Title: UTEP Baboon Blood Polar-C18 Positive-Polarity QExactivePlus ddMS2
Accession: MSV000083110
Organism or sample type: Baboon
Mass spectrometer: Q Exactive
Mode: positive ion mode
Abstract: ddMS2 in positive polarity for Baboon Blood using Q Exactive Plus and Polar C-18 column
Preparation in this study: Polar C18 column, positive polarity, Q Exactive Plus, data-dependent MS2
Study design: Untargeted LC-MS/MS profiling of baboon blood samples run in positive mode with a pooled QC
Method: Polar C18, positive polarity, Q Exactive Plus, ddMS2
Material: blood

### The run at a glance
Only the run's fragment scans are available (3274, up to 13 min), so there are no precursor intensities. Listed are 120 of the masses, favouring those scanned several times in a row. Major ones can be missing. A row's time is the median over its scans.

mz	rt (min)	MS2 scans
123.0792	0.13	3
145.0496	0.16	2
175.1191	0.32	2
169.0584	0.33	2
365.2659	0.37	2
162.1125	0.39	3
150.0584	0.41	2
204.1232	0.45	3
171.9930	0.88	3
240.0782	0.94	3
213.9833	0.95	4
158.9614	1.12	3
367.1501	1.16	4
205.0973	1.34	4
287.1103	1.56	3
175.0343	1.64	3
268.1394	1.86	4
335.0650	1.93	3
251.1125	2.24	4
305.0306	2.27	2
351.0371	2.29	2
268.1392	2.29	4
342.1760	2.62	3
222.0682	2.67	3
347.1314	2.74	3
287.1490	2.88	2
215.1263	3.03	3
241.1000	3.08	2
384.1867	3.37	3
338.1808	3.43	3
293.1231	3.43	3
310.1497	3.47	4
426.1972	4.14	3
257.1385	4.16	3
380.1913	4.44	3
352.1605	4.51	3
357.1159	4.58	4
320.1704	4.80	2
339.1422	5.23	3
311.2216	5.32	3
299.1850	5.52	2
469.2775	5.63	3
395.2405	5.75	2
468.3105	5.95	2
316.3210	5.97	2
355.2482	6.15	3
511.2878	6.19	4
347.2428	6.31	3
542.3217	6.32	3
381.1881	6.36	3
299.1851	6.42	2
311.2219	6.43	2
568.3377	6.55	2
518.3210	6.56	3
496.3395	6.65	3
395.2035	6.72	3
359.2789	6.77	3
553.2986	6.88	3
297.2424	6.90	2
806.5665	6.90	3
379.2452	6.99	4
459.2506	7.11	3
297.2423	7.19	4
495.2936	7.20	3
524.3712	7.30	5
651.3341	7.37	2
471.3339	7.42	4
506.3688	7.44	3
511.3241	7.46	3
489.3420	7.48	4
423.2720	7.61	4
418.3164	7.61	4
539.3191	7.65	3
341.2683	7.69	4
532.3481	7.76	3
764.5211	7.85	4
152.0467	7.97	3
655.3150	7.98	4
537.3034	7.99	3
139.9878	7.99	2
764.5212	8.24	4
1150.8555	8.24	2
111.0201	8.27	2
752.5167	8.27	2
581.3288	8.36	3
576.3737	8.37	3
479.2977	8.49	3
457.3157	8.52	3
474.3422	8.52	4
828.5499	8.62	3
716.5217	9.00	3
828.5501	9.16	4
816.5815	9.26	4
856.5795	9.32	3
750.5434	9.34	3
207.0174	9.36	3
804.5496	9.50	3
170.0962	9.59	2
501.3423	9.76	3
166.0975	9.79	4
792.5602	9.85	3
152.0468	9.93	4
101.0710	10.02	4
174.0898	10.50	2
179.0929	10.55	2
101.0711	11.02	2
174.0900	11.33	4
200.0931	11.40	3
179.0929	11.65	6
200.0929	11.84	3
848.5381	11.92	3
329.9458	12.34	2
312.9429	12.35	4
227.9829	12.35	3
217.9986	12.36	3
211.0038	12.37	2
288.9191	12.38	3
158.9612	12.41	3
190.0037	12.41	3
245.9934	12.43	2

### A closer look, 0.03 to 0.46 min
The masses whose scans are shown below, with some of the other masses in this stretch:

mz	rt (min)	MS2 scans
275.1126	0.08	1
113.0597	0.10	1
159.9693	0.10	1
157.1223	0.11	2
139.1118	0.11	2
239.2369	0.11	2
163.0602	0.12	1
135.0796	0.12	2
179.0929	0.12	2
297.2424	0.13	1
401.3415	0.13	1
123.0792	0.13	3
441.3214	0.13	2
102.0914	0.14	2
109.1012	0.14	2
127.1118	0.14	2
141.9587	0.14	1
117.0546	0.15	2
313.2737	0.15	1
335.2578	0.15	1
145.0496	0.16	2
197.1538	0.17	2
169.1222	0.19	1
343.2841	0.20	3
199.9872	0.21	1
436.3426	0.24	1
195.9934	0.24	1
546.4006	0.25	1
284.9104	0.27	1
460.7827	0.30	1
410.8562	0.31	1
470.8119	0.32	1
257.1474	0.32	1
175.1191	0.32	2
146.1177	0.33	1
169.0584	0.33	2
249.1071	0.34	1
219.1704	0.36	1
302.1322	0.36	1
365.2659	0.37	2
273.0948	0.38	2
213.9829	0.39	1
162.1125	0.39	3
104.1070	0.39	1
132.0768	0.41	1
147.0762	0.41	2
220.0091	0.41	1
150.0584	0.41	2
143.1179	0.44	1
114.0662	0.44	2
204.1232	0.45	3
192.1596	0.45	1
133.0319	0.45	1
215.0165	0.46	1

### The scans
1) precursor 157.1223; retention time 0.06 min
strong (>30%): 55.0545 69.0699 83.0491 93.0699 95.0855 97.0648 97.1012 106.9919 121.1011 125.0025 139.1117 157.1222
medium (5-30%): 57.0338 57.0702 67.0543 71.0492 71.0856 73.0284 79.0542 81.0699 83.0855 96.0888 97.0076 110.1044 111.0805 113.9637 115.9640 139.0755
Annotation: Ion C9H17O2+, likely [M+H]+ of C9H16O2; structure open. Class: Lactones.
Structure candidates for C9H16O2 [M+H]+, most likely first:
- Delta-nonalactone, CCCCC1CCCC(=O)O1, p=0.28
- -Nonanolactone, CCCCCC1CCC(=O)O1, p=0.14
- 3-Methyl-4-octanolide, CCCCC1OC(=O)CC1C, p=0.05
- 4-Hydroxynonenal, CCCCCC(O)C=CC=O, p=0.03
- not listed, p=0.50
Peaks:
- 55.0545 C4H7+
- 57.0338 C3H5O+
- 57.0702 C4H9+
- 67.0543 C5H7+ (C4H10O2 lost)
- 69.0699 C5H9+ (C4H8O2 lost)
- 71.0492 C4H7O+ (C5H10O lost)
- 71.0856 C5H11+ (C4H6O2 lost)
- 73.0284 C3H5O2+ (C6H12 lost)
- 79.0542 C6H7+
- 81.0699 C6H9+ (C3H8O2 lost)
- 83.0491 C5H7O+ (C4H10O lost)
- 83.0855 C6H11+ (C3H6O2 lost)
- 93.0699 C7H9+
- 95.0855 C7H11+ (C2H6O2 lost)
- 97.0648 C6H9O+ (C3H8O lost)
- 97.1012 C7H13+ (C2H4O2 lost)
- 111.0805 C7H11O+ (C2H6O lost)
- 121.1011 C9H13+ (2 H2O lost)
- 139.1117 C9H15O+ (H2O lost)
- 157.1222 C9H17O2+ (precursor)

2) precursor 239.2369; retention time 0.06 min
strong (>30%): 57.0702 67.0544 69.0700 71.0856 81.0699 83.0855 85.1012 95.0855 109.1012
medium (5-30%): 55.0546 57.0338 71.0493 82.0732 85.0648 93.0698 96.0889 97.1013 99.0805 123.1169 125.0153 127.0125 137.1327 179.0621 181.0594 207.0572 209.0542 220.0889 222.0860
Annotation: Ion formula C16H31O+; adduct and structure open. Class: Fatty Acyls.
Peaks:
- 55.0546 C4H7+
- 57.0338 C3H5O+
- 57.0702 C4H9+
- 67.0544 C5H7+
- 69.0700 C5H9+
- 71.0493 C4H7O+
- 71.0856 C5H11+
- 81.0699 C6H9+
- 83.0855 C6H11+
- 85.0648 C5H9O+
- 85.1012 C6H13+
- 93.0698 C7H9+
- 95.0855 C7H11+
- 97.1013 C7H13+
- 99.0805 C6H11O+
- 109.1012 C8H13+
- 123.1169 C9H15+
- 137.1327 C10H17+

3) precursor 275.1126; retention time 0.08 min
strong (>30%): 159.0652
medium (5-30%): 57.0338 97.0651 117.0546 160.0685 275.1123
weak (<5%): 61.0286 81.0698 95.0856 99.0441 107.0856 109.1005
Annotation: Best ion formula, uncertain: C12H19O7+. The call may need more than this one scan.
Peaks:
- 57.0338 C3H5O+
- 97.0651 C6H9O+
- 117.0546 C5H9O3+
- 159.0652 C7H11O4+
- 275.1123 C12H19O7+ (precursor)

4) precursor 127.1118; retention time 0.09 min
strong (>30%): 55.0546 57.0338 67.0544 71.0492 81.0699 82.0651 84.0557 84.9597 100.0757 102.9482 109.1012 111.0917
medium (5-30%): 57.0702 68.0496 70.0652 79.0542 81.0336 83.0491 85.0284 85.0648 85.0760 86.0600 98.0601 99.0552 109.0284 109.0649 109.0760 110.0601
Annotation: Neutral losses: H2O to 109.1012, C3H6 to 85.0648, C2H6O to 81.0699, C4H8 to 71.0492. By mass alone: 111.0917 C6H11N2+, 109.1012 C8H13+, 85.0760 C4H9N2+, 85.0648 C5H9O+, 84.0557 C3H6N3+, 83.0491 C5H7O+, 82.0651 C5H8N+, 81.0699 C6H9+, 71.0492 C4H7O+, 70.0652 C4H8N+, 68.0496 C4H6N+, 67.0544 C5H7+, 57.0702 C4H9+, 57.0338 C3H5O+, 55.0546 C4H7+.

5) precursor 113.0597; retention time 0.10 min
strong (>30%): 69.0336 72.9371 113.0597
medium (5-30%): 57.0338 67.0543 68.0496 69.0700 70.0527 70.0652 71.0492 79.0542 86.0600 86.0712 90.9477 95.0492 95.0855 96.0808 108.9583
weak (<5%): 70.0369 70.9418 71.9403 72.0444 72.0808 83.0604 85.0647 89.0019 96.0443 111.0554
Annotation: Neutral losses: H2O to 95.0492, C2H2O to 71.0492, CO2 to 69.0700, CH2O2 to 67.0543. By mass alone: 95.0492 C6H7O+, 83.0604 C4H7N2+, 79.0542 C6H7+, 71.0492 C4H7O+, 69.0700 C5H9+, 69.0336 C4H5O+, 68.0496 C4H6N+, 67.0543 C5H7+, 57.0338 C3H5O+.

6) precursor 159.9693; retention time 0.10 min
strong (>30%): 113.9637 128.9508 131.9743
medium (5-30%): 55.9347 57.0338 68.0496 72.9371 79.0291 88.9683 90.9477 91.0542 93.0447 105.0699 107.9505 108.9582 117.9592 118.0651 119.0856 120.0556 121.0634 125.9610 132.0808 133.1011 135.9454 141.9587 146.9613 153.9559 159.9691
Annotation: Reads as inorganic or metal-containing ion.

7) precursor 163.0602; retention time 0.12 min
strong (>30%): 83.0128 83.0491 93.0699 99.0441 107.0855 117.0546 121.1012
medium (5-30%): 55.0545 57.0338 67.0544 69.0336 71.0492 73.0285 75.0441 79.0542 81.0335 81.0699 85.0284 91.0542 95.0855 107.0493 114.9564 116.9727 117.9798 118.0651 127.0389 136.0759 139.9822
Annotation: Ion formula C6H11O5+; adduct and structure open.
Peaks:
- 55.0545 C4H7+
- 57.0338 C3H5O+
- 67.0544 C5H7+ (CH4O5 lost)
- 69.0336 C4H5O+ (C2H6O4 lost)
- 71.0492 C4H7O+ (C2H4O4 lost)
- 73.0285 C3H5O2+ (C3H6O3 lost)
- 75.0441 C3H7O2+ (C3H4O3 lost)
- 81.0335 C5H5O+
- 83.0128 C4H3O2+
- 83.0491 C5H7O+ (CH4O4 lost)
- 85.0284 C4H5O2+ (C2H6O3 lost)
- 99.0441 C5H7O2+ (CH2O2 + H2O lost)
- 117.0546 C5H9O3+ (CH2O2 lost)
- 127.0389 C6H7O3+ (2 H2O lost)

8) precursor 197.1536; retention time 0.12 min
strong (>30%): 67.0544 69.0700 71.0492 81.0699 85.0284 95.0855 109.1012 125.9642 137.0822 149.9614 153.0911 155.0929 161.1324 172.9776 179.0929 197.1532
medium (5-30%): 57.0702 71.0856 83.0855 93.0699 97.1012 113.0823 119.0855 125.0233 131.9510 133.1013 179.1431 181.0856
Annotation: Ion formula C12H21O2+; adduct and structure open.
Peaks:
- 57.0702 C4H9+
- 67.0544 C5H7+
- 69.0700 C5H9+
- 71.0492 C4H7O+
- 71.0856 C5H11+
- 81.0699 C6H9+
- 83.0855 C6H11+
- 85.0284 C4H5O2+
- 93.0699 C7H9+
- 95.0855 C7H11+
- 97.1012 C7H13+
- 109.1012 C8H13+ (C4H8O2 lost)
- 119.0855 C9H11+
- 133.1013 C10H13+
- 153.0911 C9H13O2+ (C3H8 lost)
- 161.1324 C12H17+ (2 H2O lost)
- 179.1431 C12H19O+ (H2O lost)
- 197.1532 C12H21O2+ (precursor)

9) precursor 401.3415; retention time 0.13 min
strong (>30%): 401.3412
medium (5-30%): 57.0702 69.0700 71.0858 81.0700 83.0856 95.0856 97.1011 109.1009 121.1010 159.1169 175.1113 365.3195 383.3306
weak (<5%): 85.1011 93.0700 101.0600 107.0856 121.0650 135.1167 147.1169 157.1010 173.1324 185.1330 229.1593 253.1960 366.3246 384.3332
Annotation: Ion formula C27H45O2+; adduct and structure open. Class: Steroids and steroid derivatives.
Peaks:
- 57.0702 C4H9+
- 69.0700 C5H9+
- 71.0858 C5H11+
- 81.0700 C6H9+
- 83.0856 C6H11+
- 85.1011 C6H13+
- 93.0700 C7H9+
- 95.0856 C7H11+
- 97.1011 C7H13+
- 101.0600 C5H9O2+
- 107.0856 C8H11+
- 109.1009 C8H13+
- 121.0650 C8H9O+
- 121.1010 C9H13+
- 135.1167 C10H15+
- 147.1169 C11H15+
- 157.1010 C12H13+
- 159.1169 C12H15+
- 173.1324 C13H17+
- 175.1113 C12H15O+
- 185.1330 C14H17+
- 229.1593 C16H21O+
- 365.3195 C27H41+ (2 H2O lost)
- 383.3306 C27H43O+ (H2O lost)
- 401.3412 C27H45O2+ (precursor)

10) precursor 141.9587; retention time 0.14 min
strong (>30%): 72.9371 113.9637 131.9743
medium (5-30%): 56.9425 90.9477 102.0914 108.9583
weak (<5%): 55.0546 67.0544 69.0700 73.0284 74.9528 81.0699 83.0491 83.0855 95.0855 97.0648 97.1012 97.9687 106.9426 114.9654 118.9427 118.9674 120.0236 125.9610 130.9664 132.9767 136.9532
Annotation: Reads as inorganic or metal-containing ion.

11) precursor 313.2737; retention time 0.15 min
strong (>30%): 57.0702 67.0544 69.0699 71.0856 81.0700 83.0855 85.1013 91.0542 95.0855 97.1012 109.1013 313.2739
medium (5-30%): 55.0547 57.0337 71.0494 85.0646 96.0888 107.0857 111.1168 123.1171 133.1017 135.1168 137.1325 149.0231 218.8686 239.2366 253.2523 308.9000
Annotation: Ion formula C19H37O3+; adduct and structure open.
Peaks:
- 55.0547 C4H7+
- 57.0337 C3H5O+
- 57.0702 C4H9+
- 67.0544 C5H7+
- 69.0699 C5H9+
- 71.0494 C4H7O+
- 71.0856 C5H11+
- 81.0700 C6H9+
- 83.0855 C6H11+
- 85.0646 C5H9O+
- 85.1013 C6H13+
- 91.0542 C7H7+
- 95.0855 C7H11+
- 97.1012 C7H13+
- 107.0857 C8H11+
- 109.1013 C8H13+
- 111.1168 C8H15+
- 123.1171 C9H15+
- 133.1017 C10H13+
- 135.1168 C10H15+
- 137.1325 C10H17+
- 239.2366 C16H31O+ (C3H6O2 lost)
- 253.2523 C17H33O+ (C2H4O2 lost)
- 313.2739 C19H37O3+ (precursor)

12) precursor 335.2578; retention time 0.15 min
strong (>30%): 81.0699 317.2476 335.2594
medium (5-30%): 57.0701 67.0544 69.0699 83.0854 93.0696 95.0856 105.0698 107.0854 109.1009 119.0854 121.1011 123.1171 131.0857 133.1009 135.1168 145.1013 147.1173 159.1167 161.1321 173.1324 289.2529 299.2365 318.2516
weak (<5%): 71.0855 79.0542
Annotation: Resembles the [M+H-H2O]+ spectrum of FA 20:3 (m/z 289.2526); the precursor differs by +CH2O2. Ion formula C21H35O3+. The link is tentative.
Peaks:
- 57.0701 C4H9+
- 67.0544 C5H7+
- 69.0699 C5H9+
- 71.0855 C5H11+
- 79.0542 C6H7+
- 81.0699 C6H9+
- 83.0854 C6H11+
- 93.0696 C7H9+
- 95.0856 C7H11+
- 105.0698 C8H9+
- 107.0854 C8H11+
- 109.1009 C8H13+
- 119.0854 C9H11+
- 121.1011 C9H13+
- 123.1171 C9H15+
- 131.0857 C10H11+
- 133.1009 C10H13+
- 135.1168 C10H15+
- 145.1013 C11H13+
- 147.1173 C11H15+
- 159.1167 C12H15+
- 161.1321 C12H17+
- 173.1324 C13H17+
- 289.2529 C20H33O+ (CH2O2 lost)
- 317.2476 C21H33O2+ (H2O lost)
- 335.2594 C21H35O3+ (precursor)

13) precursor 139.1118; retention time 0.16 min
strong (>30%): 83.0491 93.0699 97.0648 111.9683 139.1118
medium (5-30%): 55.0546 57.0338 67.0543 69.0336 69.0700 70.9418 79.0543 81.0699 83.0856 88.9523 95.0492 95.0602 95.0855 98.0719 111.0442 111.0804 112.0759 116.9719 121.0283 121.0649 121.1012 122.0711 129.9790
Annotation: Comes out with scan 1, and together they fit one molecule, C9H16O2, as [M+H]+ there and [M+H-H2O]+ here. The ion is then C9H15O+.
Structure candidates for C9H14O [M+H]+, most likely first:
- 2,4-Nonadienal, CCCCC=CC=CC=O, p=0.25
- not listed, p=0.75
Peaks:
- 55.0546 C4H7+ (C5H8O lost)
- 57.0338 C3H5O+ (C6H10 lost)
- 67.0543 C5H7+ (C4H8O lost)
- 69.0336 C4H5O+ (C5H10 lost)
- 69.0700 C5H9+ (C4H6O lost)
- 79.0543 C6H7+ (C3H8O lost)
- 81.0699 C6H9+ (C3H6O lost)
- 83.0491 C5H7O+ (C4H8 lost)
- 83.0856 C6H11+ (C3H4O lost)
- 93.0699 C7H9+ (C2H6O lost)
- 95.0492 C6H7O+ (C3H8 lost)
- 95.0855 C7H11+ (C2H4O lost)
- 97.0648 C6H9O+ (C3H6 lost)
- 111.0804 C7H11O+ (C2H4 lost)
- 121.1012 C9H13+ (H2O lost)
- 139.1118 C9H15O+ (precursor)

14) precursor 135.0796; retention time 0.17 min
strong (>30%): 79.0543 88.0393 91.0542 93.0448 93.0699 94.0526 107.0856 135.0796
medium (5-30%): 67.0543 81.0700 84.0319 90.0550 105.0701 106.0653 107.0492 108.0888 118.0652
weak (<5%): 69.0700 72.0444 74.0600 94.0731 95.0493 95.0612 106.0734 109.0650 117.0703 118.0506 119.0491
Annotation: Neutral losses: CO to 107.0856, C2H4 to 107.0492, C2H2O to 93.0699. By mass alone: 107.0856 C8H11+, 107.0492 C7H7O+, 106.0653 C7H8N+, 105.0701 C8H9+, 93.0699 C7H9+, 93.0448 C5H5N2+, 91.0542 C7H7+, 81.0700 C6H9+, 79.0543 C6H7+, 67.0543 C5H7+.

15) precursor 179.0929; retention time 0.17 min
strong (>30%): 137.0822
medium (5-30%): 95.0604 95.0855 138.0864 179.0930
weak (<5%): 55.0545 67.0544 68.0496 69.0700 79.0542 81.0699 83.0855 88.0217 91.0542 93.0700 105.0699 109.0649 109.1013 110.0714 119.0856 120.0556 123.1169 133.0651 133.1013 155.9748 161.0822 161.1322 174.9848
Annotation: Ion C8H11N4O+, likely [M+H]+ of C8H10N4O; structure open.
Peaks:
- 81.0699 C6H9+ (C2H2N4O lost)
- 95.0604 C5H7N2+ (C3H4N2O lost)
- 137.0822 C6H9N4+ (C2H2O lost)
- 179.0930 C8H11N4O+ (precursor)

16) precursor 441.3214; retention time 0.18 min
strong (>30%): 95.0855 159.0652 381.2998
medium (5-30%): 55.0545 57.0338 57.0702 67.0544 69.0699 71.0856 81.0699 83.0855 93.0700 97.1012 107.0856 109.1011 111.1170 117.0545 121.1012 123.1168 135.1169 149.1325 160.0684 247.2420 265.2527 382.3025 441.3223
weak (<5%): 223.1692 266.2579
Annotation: Ion C25H45O6+, likely [M+H]+ of C25H44O6; structure open. Class: Glycerolipids.
Peaks:
- 55.0545 C4H7+
- 57.0338 C3H5O+
- 57.0702 C4H9+
- 67.0544 C5H7+
- 69.0699 C5H9+
- 71.0856 C5H11+
- 81.0699 C6H9+
- 83.0855 C6H11+
- 93.0700 C7H9+
- 95.0855 C7H11+
- 97.1012 C7H13+
- 107.0856 C8H11+
- 109.1011 C8H13+
- 111.1170 C8H15+
- 117.0545 C5H9O3+
- 121.1012 C9H13+
- 123.1168 C9H15+
- 135.1169 C10H15+
- 149.1325 C11H17+
- 159.0652 C7H11O4+
- 223.1692 C14H23O2+
- 247.2420 C18H31+
- 265.2527 C18H33O+
- 381.2998 C23H41O4+ (C2H4O2 lost)
- 441.3223 C25H45O6+ (precursor)

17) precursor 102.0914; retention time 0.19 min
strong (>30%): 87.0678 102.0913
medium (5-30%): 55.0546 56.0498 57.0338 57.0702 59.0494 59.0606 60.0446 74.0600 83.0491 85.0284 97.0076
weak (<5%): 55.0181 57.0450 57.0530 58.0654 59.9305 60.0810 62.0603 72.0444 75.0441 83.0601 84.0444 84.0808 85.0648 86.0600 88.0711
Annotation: Best ion formula, uncertain: C5H12NO+.
Peaks:
- 55.0546 C4H7+ (CH5NO lost)
- 56.0498 C3H6N+ (C2H6O lost)
- 57.0338 C3H5O+ (C2H7N lost)
- 57.0702 C4H9+ (CH3NO lost)
- 58.0654 C3H8N+ (C2H4O lost)
- 59.0494 C3H7O+ (C2H5N lost)
- 60.0446 C2H6NO+ (C3H6 lost)
- 72.0444 C3H6NO+ (C2H6 lost)
- 74.0600 C3H8NO+ (C2H4 lost)
- 84.0808 C5H10N+ (H2O lost)
- 85.0648 C5H9O+ (NH3 lost)
- 102.0913 C5H12NO+ (precursor)

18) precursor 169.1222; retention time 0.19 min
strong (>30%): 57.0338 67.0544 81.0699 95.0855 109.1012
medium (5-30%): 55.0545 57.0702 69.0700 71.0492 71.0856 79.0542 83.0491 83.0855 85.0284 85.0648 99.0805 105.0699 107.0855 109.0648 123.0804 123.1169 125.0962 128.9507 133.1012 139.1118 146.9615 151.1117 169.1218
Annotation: Ion formula C10H17O2+; adduct and structure open.
Peaks:
- 55.0545 C4H7+
- 57.0338 C3H5O+
- 57.0702 C4H9+
- 67.0544 C5H7+
- 69.0700 C5H9+
- 71.0492 C4H7O+ (C6H10O lost)
- 71.0856 C5H11+ (C5H6O2 lost)
- 79.0542 C6H7+ (C4H10O2 lost)
- 81.0699 C6H9+ (C4H8O2 lost)
- 83.0491 C5H7O+ (C5H10O lost)
- 83.0855 C6H11+ (C4H6O2 lost)
- 85.0284 C4H5O2+ (C6H12 lost)
- 85.0648 C5H9O+ (C5H8O lost)
- 95.0855 C7H11+ (C3H6O2 lost)
- 99.0805 C6H11O+ (C4H6O lost)
- 105.0699 C8H9+
- 107.0855 C8H11+ (C2H6O2 lost)
- 109.0648 C7H9O+ (C3H8O lost)
- 109.1012 C8H13+ (C2H4O2 lost)
- 123.0804 C8H11O+ (C2H6O lost)
- 123.1169 C9H15+ (CH2O2 lost)
- 125.0962 C8H13O+ (C2H4O lost)
- 133.1012 C10H13+ (2 H2O lost)
- 139.1118 C9H15O+ (CH2O lost)
- 151.1117 C10H15O+ (H2O lost)
- 169.1218 C10H17O2+ (precursor)

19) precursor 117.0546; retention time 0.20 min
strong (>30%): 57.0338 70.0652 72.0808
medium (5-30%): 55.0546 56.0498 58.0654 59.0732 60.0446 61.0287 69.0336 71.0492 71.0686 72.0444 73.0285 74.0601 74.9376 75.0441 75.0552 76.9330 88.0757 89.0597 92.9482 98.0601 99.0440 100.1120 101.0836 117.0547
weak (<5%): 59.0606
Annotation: Neutral losses: CO to 89.0597, CH2O2 to 71.0492, C2H4O2 to 57.0338. By mass alone: 99.0440 C5H7O2+, 89.0597 C4H9O2+, 75.0552 C2H7N2O+, 75.0441 C3H7O2+, 73.0285 C3H5O2+, 72.0444 C3H6NO+, 71.0492 C4H7O+, 69.0336 C4H5O+, 61.0287 C2H5O2+, 60.0446 C2H6NO+, 57.0338 C3H5O+, 56.0498 C3H6N+, 55.0546 C4H7+.

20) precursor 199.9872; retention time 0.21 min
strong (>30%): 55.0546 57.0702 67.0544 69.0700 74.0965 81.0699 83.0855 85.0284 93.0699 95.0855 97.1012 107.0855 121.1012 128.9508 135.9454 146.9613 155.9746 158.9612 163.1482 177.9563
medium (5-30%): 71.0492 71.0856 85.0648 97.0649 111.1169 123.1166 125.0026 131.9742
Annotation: Reads as inorganic or metal-containing ion. A better scan would help confirm this.

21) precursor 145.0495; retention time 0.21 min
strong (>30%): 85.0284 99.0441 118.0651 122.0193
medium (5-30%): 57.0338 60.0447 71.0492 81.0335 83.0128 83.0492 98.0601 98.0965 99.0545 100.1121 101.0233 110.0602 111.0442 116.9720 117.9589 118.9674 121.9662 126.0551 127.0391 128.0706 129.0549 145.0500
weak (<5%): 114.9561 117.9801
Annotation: Ion formula C6H9O4+; adduct and structure open. Some main peaks are unassigned, so the spectrum may be mixed.

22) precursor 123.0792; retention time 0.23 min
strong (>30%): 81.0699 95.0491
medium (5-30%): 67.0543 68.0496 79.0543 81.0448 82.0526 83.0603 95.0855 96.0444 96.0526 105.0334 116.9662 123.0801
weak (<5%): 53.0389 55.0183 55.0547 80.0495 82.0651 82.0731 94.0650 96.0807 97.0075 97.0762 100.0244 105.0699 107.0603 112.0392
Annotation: Neutral losses: CO to 95.0855. By mass alone: 95.0855 C7H11+, 95.0491 C6H7O+, 83.0603 C4H7N2+, 81.0699 C6H9+, 81.0448 C4H5N2+, 79.0543 C6H7+, 68.0496 C4H6N+, 67.0543 C5H7+.

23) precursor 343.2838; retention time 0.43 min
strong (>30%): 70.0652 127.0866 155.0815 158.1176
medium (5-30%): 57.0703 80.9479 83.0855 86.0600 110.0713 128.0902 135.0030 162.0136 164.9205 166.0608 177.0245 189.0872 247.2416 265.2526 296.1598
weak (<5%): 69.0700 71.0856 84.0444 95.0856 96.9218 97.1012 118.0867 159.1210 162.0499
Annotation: By mass alone: 127.0866 C6H11N2O+, 110.0713 C5H8N3+, 86.0600 C4H8NO+, 83.0855 C6H11+, 70.0652 C4H8N+, 57.0703 C4H9+.

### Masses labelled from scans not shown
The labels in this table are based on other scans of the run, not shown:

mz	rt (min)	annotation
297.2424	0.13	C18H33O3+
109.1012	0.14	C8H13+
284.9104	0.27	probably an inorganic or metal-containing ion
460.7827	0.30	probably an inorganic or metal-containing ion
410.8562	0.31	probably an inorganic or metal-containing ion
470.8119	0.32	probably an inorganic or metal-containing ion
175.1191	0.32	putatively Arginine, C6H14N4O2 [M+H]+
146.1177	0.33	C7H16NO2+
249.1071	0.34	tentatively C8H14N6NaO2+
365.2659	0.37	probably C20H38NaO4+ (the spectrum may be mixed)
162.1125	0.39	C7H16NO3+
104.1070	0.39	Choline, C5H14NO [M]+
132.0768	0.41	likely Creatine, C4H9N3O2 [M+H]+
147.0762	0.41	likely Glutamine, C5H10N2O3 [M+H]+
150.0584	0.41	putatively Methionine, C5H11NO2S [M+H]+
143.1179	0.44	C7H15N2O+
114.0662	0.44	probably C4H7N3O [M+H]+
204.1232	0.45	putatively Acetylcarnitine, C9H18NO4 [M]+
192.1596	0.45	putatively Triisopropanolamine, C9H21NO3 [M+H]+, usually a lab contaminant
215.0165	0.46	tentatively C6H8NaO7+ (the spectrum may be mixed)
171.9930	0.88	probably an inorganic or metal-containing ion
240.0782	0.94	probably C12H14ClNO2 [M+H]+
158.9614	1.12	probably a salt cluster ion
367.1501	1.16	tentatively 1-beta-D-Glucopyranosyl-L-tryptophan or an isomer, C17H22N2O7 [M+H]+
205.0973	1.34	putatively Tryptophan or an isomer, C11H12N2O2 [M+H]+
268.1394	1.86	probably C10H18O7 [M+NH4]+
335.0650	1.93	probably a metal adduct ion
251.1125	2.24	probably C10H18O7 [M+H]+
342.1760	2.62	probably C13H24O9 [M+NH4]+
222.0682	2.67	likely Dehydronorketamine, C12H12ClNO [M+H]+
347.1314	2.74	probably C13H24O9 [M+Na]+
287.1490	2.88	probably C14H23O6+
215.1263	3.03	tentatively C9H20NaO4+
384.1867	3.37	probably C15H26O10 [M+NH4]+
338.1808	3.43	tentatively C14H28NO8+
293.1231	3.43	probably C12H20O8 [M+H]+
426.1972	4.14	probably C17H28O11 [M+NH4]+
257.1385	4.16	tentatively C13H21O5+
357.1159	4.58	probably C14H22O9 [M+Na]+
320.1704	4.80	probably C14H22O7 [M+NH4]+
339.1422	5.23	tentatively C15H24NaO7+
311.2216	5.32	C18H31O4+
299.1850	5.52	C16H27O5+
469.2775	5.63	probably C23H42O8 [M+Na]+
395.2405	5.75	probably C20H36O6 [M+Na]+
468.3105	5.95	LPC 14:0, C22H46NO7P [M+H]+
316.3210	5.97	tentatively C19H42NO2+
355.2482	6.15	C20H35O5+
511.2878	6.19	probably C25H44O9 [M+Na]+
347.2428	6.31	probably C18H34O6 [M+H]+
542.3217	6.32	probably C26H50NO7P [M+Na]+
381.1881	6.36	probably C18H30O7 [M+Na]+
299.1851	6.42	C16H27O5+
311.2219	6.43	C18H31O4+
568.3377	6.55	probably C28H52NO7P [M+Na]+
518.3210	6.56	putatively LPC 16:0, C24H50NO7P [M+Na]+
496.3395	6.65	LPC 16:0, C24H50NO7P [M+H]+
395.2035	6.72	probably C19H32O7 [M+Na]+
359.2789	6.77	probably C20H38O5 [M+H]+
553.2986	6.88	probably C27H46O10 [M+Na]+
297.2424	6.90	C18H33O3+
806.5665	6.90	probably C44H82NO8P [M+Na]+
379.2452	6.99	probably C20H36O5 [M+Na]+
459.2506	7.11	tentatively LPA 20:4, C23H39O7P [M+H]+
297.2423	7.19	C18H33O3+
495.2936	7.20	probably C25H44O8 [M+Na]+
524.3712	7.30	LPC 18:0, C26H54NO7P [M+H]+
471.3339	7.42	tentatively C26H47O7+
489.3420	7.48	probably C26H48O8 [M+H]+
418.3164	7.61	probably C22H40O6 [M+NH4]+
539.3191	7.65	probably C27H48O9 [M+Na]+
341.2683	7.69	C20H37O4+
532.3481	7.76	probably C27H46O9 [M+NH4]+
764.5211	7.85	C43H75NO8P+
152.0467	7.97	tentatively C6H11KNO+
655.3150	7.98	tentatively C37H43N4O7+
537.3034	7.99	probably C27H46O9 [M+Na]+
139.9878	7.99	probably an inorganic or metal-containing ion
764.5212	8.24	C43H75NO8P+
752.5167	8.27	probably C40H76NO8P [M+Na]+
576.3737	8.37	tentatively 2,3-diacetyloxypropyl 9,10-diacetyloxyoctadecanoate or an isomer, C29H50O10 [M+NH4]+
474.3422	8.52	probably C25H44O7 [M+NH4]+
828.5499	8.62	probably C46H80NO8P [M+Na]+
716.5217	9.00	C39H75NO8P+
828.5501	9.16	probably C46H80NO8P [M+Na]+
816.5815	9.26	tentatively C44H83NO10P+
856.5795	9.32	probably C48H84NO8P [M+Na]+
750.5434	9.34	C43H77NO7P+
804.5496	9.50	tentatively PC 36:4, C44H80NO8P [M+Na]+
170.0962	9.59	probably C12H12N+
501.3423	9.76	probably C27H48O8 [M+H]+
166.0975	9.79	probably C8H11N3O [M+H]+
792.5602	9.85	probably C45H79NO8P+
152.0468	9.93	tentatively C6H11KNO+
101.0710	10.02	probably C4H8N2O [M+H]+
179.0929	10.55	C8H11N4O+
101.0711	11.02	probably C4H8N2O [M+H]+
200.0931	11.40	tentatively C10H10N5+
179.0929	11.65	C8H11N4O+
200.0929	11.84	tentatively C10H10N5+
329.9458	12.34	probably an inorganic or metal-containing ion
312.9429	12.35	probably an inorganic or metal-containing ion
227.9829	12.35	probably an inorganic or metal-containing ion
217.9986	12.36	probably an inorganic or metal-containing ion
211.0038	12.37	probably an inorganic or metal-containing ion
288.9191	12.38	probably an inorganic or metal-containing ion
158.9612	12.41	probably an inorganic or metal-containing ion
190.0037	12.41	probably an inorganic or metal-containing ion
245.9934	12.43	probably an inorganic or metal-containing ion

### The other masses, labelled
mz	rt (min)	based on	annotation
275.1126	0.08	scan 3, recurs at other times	tentatively C12H19O7+ (perhaps background, or a peak's tail)
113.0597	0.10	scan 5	unknown
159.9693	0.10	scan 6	probably an inorganic or metal-containing ion
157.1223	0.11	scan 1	probably C9H16O2 [M+H]+
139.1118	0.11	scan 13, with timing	probably [M+H-H2O]+ of the molecule that gives 157.1223 (C9H16O2)
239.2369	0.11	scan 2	C16H31O+
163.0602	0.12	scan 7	C6H11O5+
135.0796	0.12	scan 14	unknown
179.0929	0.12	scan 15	probably C8H10N4O [M+H]+
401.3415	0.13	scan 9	C27H45O2+
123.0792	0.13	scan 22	unknown
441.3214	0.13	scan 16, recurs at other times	probably C25H44O6 [M+H]+ (perhaps background, or a peak's tail)
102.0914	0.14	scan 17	tentatively C5H12NO+
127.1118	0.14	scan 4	unknown
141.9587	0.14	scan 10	probably an inorganic or metal-containing ion
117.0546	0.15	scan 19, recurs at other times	unknown (perhaps background, or a peak's tail)
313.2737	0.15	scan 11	C19H37O3+
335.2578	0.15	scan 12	C21H35O3+
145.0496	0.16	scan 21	probably C6H9O4+ (the spectrum may be mixed)
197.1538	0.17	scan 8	C12H21O2+
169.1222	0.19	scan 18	C10H17O2+
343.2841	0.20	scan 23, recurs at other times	unknown (perhaps background, or a peak's tail)
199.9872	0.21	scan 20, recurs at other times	probably an inorganic or metal-containing ion (perhaps background, or a peak's tail)
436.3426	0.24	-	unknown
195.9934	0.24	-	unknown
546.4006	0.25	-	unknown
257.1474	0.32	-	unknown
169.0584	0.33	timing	probably [M+Na]+ of the molecule that gives 147.0762 (likely Glutamine)
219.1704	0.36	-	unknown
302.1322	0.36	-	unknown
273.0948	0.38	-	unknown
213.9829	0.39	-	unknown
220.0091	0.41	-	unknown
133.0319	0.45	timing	probably [M+H-NH3]+ of the molecule that gives 150.0584 (putatively Methionine)
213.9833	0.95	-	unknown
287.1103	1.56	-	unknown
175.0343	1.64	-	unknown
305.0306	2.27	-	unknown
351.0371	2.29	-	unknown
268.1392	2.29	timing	probably [M+NH4]+ of the molecule that gives 251.1125 (C10H18O7)
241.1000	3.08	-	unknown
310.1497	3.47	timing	probably [M+NH4]+ of the molecule that gives 293.1231 (C12H20O8)
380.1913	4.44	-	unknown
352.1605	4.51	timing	probably [M+NH4]+ of the molecule that gives 357.1159 (C14H22O9)
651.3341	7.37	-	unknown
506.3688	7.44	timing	probably [M+NH4]+ of the molecule that gives 489.3420 (C26H48O8)
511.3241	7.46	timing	probably [M+Na]+ of the molecule that gives 489.3420 (C26H48O8)
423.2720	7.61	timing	probably [M+Na]+ of the molecule that gives 418.3164 (C22H40O6)
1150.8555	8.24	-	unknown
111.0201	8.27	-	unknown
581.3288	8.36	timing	probably [M+Na]+ of the molecule that gives 576.3737 (C29H50O10)
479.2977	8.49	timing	probably [M+Na]+ of the molecule that gives 474.3422 (C25H44O7)
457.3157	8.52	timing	probably [M+H]+ of the molecule that gives 474.3422 (C25H44O7)
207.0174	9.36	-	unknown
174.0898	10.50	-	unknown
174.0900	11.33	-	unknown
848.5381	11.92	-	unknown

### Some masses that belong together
- At 0.11 min, 2 masses probably come from one molecule, C9H16O2: 157.1223 [M+H]+ and 139.1118 [M+H-H2O]+.
- At 0.41 min, 2 masses probably come from one molecule, likely Glutamine (C5H10N2O3): 147.0762 [M+H]+ and 169.0584 [M+Na]+.
- At 0.41 min, 2 masses probably come from one molecule, putatively Methionine (C5H11NO2S): 150.0584 [M+H]+ and 133.0319 [M+H-NH3]+.
- At 2.24 min, 2 masses probably come from one molecule, C10H18O7: 251.1125 [M+H]+ and 268.1392 [M+NH4]+.
- At 3.43 min, 2 masses probably come from one molecule, C12H20O8: 293.1231 [M+H]+ and 310.1497 [M+NH4]+.
- At 4.58 min, 2 masses probably come from one molecule, C14H22O9: 357.1159 [M+Na]+ and 352.1605 [M+NH4]+.
- At 7.48 min, 3 masses probably come from one molecule, C26H48O8: 489.3420 [M+H]+, 511.3241 [M+Na]+ and 506.3688 [M+NH4]+.
- At 7.61 min, 2 masses probably come from one molecule, C22H40O6: 418.3164 [M+NH4]+ and 423.2720 [M+Na]+.
- At 8.37 min, 2 masses probably come from one molecule, tentatively 2,3-diacetyloxypropyl 9,10-diacetyloxyoctadecanoate or an isomer (C29H50O10): 576.3737 [M+NH4]+ and 581.3288 [M+Na]+.
- At 8.52 min, 3 masses probably come from one molecule, C25H44O7: 474.3422 [M+NH4]+, 457.3157 [M+H]+ and 479.2977 [M+Na]+.